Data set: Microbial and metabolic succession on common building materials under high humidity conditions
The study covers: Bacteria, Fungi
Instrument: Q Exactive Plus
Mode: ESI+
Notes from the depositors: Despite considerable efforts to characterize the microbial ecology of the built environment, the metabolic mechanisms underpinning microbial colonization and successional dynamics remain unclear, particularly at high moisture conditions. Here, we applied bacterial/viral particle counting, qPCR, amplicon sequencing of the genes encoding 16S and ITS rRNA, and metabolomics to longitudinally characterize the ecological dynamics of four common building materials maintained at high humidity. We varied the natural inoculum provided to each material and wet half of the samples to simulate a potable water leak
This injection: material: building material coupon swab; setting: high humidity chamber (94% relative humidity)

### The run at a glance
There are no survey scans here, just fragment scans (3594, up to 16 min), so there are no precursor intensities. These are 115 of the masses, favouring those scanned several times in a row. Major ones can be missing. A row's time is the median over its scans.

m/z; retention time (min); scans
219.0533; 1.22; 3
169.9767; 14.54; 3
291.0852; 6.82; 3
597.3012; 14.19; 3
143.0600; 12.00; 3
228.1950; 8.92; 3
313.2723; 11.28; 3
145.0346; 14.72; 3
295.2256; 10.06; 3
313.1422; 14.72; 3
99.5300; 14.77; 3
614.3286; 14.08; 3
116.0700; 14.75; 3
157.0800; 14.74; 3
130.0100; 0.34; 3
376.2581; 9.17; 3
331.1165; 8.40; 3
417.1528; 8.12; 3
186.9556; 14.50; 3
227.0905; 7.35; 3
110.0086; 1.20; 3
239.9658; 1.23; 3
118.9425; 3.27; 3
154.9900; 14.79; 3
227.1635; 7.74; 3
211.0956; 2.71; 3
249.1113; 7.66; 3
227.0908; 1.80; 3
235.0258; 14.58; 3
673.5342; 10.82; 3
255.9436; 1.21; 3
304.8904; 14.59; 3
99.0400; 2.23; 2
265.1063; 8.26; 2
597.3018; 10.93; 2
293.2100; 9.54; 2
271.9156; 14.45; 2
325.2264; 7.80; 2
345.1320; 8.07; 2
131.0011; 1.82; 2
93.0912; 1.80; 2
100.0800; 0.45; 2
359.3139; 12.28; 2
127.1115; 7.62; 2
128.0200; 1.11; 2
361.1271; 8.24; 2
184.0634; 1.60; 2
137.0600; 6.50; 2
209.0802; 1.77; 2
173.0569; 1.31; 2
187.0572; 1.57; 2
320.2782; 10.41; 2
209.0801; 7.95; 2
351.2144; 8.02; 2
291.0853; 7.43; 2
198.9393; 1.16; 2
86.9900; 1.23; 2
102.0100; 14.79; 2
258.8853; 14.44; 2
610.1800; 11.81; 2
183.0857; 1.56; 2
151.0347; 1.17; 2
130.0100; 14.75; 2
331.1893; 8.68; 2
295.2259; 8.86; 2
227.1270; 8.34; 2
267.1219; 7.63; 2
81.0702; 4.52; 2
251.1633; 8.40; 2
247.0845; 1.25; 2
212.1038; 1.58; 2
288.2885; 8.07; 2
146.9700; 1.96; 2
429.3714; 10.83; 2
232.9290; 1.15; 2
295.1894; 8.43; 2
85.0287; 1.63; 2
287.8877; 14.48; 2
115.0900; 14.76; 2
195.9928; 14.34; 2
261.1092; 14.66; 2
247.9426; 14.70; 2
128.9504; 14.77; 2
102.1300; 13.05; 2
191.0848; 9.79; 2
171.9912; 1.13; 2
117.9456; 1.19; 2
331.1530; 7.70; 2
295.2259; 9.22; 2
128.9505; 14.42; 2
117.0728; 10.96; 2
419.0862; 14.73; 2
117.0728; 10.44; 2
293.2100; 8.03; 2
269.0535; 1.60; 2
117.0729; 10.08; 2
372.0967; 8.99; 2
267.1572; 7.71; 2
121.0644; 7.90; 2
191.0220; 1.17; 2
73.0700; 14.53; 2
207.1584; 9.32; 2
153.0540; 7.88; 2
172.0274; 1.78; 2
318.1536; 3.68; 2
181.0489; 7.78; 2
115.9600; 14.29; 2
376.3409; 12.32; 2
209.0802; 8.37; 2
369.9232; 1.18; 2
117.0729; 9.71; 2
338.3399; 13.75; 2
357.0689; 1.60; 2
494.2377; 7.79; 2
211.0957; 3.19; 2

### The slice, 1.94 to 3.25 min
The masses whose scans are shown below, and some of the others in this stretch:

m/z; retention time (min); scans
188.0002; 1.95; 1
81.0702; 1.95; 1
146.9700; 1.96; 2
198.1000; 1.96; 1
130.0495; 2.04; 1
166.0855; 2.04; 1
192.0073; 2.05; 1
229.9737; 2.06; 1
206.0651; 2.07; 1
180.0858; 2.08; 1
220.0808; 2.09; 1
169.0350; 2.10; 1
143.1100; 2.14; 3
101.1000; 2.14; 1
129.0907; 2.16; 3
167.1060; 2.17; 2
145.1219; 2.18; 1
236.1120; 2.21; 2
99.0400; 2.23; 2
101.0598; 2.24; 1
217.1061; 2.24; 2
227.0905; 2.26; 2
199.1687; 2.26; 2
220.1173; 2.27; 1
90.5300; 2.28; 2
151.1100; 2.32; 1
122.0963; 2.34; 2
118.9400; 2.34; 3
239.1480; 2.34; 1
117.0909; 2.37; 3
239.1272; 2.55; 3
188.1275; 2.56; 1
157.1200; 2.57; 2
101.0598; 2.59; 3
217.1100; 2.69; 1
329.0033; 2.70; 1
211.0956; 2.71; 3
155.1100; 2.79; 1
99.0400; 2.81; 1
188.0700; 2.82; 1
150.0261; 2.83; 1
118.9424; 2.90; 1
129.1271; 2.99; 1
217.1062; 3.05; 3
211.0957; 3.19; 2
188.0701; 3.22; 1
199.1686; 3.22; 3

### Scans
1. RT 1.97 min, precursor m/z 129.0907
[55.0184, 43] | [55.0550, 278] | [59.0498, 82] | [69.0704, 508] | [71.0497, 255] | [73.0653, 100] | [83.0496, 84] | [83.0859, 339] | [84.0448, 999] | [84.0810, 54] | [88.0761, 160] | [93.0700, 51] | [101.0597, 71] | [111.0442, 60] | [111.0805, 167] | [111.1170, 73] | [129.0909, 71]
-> Neutral losses: H2O to 111.0805, CH2O2 to 83.0859, C2H4O2 to 69.0704. C7H13O2+; most likely C7H12O2 as [M+H]+. No structure assigned. Confidence 0.90.

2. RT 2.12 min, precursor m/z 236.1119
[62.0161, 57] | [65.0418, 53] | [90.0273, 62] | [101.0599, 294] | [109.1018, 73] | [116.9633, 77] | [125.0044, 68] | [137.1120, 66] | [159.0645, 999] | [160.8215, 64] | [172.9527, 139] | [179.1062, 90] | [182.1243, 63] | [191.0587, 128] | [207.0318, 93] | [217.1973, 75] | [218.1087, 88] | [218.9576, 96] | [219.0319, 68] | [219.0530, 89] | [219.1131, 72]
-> Peaks explained: 159.0645 C7H11O4+, 109.1018 C8H13+, 101.0599 C5H9O2+. Composition C9H18NO6+; not identified further. Confidence 0.94.
Structure candidates for C9H14O6 [M+NH4]+, most likely first: triacetin, CC(=O)OCC(COC(C)=O)OC(C)=O 39% | something else 61%

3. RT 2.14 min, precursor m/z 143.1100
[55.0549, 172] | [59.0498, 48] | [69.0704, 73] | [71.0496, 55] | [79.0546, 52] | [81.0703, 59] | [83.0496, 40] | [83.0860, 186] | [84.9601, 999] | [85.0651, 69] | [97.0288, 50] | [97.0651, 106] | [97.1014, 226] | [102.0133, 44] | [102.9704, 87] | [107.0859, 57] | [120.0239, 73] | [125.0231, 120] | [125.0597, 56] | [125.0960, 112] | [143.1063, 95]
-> No confident match or formula.

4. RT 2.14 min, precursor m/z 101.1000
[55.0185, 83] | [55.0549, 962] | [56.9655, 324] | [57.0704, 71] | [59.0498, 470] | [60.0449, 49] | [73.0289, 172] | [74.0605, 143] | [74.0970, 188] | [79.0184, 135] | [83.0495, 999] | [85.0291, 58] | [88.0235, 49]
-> Not annotated.

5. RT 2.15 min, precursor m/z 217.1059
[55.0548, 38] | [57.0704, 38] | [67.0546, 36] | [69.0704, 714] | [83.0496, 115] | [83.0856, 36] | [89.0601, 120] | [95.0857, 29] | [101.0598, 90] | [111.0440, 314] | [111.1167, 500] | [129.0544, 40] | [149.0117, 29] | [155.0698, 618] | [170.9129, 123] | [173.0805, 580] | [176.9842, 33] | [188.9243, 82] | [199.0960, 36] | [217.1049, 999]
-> Fragments with one fitting formula: 111.1167 C8H15+, 111.0440 C6H7O2+, 89.0601 C4H9O2+, 83.0496 C5H7O+, 69.0704 C5H9+. Commonly read as 89.0601 (polyethylene glycol unit), though other structures fit. Formula candidates: C10H17O5+, score 0.77; C9H14N4NaO+, score 0.23. If right, neutral C10H16O5, [M+H]+. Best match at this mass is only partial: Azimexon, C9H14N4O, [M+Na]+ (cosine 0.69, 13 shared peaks).

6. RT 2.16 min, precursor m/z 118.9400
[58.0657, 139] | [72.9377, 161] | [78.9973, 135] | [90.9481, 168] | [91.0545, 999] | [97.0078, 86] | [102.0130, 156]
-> Unknown.

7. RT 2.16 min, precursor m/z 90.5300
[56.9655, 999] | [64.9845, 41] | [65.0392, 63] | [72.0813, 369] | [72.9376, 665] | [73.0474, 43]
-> Unknown.

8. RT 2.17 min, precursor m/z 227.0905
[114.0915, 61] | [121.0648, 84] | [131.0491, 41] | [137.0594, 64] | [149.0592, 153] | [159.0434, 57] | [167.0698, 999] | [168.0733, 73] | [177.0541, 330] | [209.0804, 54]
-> Assigned ions: 177.0541 C10H9O3+, 167.0698 C9H11O3+, 149.0592 C9H9O2+, 121.0648 C8H9O+. C11H15O5+; most likely C11H14O5 as [M+H]+. No structure assigned. Confidence 0.98.

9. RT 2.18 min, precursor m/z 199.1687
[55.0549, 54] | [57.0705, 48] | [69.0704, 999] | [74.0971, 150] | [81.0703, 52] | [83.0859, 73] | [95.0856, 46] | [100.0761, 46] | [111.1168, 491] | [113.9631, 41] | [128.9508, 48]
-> Assigned product ions: 111.1168 C8H15+, 83.0859 C6H11+, 69.0704 C5H9+, 55.0549 C4H7+. Composition C12H23O2+; not identified further. Confidence 1.00.

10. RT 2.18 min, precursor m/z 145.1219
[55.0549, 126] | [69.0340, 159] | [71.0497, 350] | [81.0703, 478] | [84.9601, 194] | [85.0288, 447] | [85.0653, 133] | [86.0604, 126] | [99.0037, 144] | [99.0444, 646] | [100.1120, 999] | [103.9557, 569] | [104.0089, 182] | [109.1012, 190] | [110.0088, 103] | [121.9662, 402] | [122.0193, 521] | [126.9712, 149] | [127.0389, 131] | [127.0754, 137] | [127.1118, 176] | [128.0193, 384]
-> Neutral losses: H2O to 127.1118, 2 H2O to 109.1012. Fragments: 109.1012 C8H13+, 81.0703 C6H9+, 71.0497 C4H7O+. C8H17O2+; most likely C8H16O2 as [M+H]+. No structure assigned. Much of the strong signal is not assigned to this ion.

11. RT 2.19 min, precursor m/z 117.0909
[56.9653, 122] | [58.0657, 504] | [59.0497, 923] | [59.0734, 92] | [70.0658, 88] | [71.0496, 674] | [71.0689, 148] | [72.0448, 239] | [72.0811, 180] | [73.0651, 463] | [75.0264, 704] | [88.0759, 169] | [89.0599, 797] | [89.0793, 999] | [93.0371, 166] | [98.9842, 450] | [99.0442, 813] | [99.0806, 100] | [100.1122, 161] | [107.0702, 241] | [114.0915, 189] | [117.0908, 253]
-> Neutral losses: H2O to 99.0806, C2H4 to 89.0599, C2H6O to 71.0496. Composition C6H13O2+; not identified further. Much of the strong signal is not assigned to this ion.

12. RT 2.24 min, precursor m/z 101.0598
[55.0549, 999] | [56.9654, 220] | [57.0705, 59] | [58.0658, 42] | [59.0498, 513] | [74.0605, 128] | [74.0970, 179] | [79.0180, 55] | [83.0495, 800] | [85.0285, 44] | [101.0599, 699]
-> Assigned ions: 85.0285 C4H5O2+, 83.0495 C5H7O+, 59.0498 C3H7O+, 57.0705 C4H9+, 55.0549 C4H7+. Composition C5H9O2+; not identified further. May be an in-source fragment. Confidence 1.00.

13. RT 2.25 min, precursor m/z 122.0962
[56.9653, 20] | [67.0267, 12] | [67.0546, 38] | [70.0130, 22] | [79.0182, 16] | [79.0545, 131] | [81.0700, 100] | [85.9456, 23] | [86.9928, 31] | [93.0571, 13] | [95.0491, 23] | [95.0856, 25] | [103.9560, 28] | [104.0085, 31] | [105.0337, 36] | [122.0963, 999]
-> Assigned ions: 81.0700 C6H9+, 79.0545 C6H7+, 67.0546 C5H7+. Composition C8H12N+; not identified further. Confidence 0.93.

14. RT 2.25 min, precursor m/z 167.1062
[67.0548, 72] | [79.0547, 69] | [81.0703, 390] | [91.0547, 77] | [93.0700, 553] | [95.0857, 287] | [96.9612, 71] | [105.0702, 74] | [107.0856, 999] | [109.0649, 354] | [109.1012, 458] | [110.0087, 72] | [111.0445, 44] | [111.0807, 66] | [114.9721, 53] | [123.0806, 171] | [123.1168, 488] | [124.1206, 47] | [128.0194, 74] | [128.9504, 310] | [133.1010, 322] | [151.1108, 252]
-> Composition C10H15O2+; not identified further. Confidence 1.00.

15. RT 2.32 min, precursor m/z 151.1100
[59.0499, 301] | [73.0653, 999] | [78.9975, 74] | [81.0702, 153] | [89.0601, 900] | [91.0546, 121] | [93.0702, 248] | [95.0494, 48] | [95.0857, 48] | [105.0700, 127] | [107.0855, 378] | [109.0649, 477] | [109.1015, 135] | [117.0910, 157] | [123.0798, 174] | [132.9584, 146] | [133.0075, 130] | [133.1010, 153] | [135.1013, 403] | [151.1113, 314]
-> Composition C10H15O+; not identified further. Confidence 0.92.

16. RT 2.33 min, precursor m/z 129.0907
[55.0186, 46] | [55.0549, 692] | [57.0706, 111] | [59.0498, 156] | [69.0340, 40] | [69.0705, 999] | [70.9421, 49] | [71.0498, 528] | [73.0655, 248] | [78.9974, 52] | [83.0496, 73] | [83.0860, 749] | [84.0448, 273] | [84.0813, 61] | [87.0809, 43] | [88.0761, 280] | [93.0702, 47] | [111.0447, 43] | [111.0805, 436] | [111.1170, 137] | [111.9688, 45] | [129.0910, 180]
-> Assigned ions: 111.0805 C7H11O+, 83.0860 C6H11+, 73.0655 C4H9O+, 71.0498 C4H7O+, 69.0705 C5H9+, 55.0549 C4H7+. C7H13O2+; most likely C7H12O2 as [M+H]+. No structure assigned. Confidence 0.92.

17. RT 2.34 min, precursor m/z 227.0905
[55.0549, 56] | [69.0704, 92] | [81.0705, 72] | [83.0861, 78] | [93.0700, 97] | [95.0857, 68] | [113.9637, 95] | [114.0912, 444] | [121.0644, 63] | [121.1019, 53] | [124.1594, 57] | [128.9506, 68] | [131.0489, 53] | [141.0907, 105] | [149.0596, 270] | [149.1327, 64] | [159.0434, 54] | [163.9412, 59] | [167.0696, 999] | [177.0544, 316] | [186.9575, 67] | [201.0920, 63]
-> Assigned ions: 177.0544 C10H9O3+, 167.0696 C9H11O3+, 149.0596 C9H9O2+, 141.0907 C8H13O2+. C11H15O5+; most likely C11H14O5 as [M+H]+. No structure assigned. Confidence 0.97.

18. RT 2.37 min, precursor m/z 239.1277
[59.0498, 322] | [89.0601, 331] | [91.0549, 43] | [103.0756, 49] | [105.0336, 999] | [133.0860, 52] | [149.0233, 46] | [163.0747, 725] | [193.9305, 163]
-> C13H19O4+; most likely C13H18O4 as [M+H]+. No structure assigned. Confidence 0.98.
Structure candidates for C13H18O4 [M+H]+, most likely first: 2-[2-(2-methoxyethoxy)ethoxy]-1-phenylethanone, COCCOCCOCC(=O)c1ccccc1 14% | 1-(2-hydroxypropoxy)propan-2-yl benzoate, CC(O)COCC(C)OC(=O)c1ccccc1 9% | something else 77%

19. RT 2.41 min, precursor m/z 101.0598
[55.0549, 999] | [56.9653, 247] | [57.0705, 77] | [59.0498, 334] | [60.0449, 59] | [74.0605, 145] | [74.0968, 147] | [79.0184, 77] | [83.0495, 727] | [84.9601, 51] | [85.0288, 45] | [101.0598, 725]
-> Fragments: 85.0288 C4H5O2+, 83.0495 C5H7O+, 59.0498 C3H7O+, 57.0705 C4H9+, 55.0549 C4H7+. C5H9O2+; most likely C5H8O2 as [M+H]+. No structure assigned. Confidence 0.99.
Structure candidates for C5H8O2 [M+H]+, most likely first: Acetylacetone, CC(=O)CC(C)=O 19% | 4-Oxopentanal, CC(=O)CCC=O 10% | Glutaraldehyde, O=CCCCC=O 9% | something else 62%

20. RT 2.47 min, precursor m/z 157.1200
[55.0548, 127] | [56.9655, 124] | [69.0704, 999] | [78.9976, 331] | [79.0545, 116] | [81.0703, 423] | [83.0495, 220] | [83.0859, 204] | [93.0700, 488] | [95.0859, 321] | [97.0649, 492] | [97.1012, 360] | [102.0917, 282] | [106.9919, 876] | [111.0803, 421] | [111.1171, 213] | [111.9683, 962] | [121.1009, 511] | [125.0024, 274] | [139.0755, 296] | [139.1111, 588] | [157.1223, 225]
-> Fragments: 139.1111 C9H15O+, 121.1009 C9H13+, 97.0649 C6H9O+, 93.0700 C7H9+, 81.0703 C6H9+, 69.0704 C5H9+. Composition C9H17O2+; not identified further. Confidence 0.92.

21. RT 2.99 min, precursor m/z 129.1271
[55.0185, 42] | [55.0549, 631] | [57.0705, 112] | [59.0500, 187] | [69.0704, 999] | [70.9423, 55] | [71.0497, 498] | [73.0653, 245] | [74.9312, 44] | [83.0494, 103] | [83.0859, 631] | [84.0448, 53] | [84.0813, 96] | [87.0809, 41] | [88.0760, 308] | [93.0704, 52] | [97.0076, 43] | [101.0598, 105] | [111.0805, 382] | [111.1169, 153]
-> C8H17O+; most likely C8H16O as [M+H]+. No structure assigned. Confidence 0.94.
Structure candidates for C8H16O [M+H]+, most likely first: 1-Octen-3-ol, C=CC(O)CCCCC 10% | 3,4-dimethylhexanal, CCC(C)C(C)CC=O 3% | something else 87%

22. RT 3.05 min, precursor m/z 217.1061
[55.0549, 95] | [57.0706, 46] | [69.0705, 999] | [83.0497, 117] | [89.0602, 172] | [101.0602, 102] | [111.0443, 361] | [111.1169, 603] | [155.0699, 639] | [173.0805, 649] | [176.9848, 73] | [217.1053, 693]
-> C10H17O5+; most likely C10H16O5 as [M+H]+. No structure assigned. Confidence 0.88.

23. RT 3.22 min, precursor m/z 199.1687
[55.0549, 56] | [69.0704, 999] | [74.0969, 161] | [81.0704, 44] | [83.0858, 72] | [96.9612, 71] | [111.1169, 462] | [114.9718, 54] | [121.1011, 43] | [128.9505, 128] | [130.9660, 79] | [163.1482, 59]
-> Assigned product ions: 163.1482 C12H19+, 111.1169 C8H15+, 83.0858 C6H11+, 69.0704 C5H9+. Composition C12H23O2+; not identified further. Confidence 1.00.

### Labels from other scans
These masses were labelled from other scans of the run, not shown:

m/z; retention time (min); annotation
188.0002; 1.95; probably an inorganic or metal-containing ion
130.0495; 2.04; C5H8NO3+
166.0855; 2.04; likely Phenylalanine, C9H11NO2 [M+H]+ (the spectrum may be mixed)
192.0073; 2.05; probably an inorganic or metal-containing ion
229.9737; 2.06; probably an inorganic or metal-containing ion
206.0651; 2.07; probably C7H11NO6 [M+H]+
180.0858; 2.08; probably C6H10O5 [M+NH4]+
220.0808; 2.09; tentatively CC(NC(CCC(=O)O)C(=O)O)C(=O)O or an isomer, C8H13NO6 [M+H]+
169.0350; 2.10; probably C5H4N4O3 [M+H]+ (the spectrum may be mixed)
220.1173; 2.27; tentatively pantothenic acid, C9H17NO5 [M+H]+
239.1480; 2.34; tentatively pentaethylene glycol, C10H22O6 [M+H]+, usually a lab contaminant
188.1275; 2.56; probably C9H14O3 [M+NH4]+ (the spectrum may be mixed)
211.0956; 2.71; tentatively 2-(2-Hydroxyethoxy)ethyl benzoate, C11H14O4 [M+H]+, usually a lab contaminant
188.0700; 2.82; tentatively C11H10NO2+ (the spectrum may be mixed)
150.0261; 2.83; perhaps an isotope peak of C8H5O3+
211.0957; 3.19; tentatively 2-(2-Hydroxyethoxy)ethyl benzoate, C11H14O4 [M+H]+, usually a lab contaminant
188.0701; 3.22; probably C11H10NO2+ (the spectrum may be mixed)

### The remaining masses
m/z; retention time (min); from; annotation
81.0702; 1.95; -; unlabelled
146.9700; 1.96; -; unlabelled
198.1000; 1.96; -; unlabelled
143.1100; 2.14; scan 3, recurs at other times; unlabelled (perhaps background, or a peak's tail)
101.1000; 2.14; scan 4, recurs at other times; unlabelled (perhaps background, or a peak's tail)
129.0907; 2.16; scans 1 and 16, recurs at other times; probably C7H12O2 [M+H]+ (perhaps background, or a peak's tail)
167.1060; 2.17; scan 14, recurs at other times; C10H15O2+ (perhaps background, or a peak's tail)
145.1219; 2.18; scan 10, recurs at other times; probably C8H16O2 [M+H]+ (the spectrum may be mixed) (perhaps background, or a peak's tail)
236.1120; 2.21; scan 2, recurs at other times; C9H18NO6+ (perhaps background, or a peak's tail)
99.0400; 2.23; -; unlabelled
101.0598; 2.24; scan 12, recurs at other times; C5H9O2+ (perhaps background, or a peak's tail)
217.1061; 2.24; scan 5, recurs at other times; unlabelled (perhaps background, or a peak's tail)
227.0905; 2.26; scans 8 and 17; probably C11H14O5 [M+H]+
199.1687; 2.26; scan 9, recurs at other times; C12H23O2+ (perhaps background, or a peak's tail)
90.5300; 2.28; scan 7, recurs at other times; unlabelled (perhaps background, or a peak's tail)
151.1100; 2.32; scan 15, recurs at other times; C10H15O+ (perhaps background, or a peak's tail)
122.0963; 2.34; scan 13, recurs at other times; C8H12N+ (perhaps background, or a peak's tail)
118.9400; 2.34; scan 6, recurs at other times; unlabelled (perhaps background, or a peak's tail)
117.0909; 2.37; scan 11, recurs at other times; probably C6H13O2+ (the spectrum may be mixed) (perhaps background, or a peak's tail)
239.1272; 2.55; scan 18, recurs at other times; probably C13H18O4 [M+H]+ (perhaps background, or a peak's tail)
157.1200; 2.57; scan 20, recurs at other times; C9H17O2+ (perhaps background, or a peak's tail)
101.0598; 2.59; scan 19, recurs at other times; probably C5H8O2 [M+H]+ (perhaps background, or a peak's tail)
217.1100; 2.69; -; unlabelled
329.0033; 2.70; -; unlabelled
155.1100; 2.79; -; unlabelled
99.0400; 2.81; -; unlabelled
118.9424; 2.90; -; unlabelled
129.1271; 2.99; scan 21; probably C8H16O [M+H]+
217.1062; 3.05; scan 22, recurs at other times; probably C10H16O5 [M+H]+ (perhaps background, or a peak's tail)
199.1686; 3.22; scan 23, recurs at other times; C12H23O2+ (perhaps background, or a peak's tail)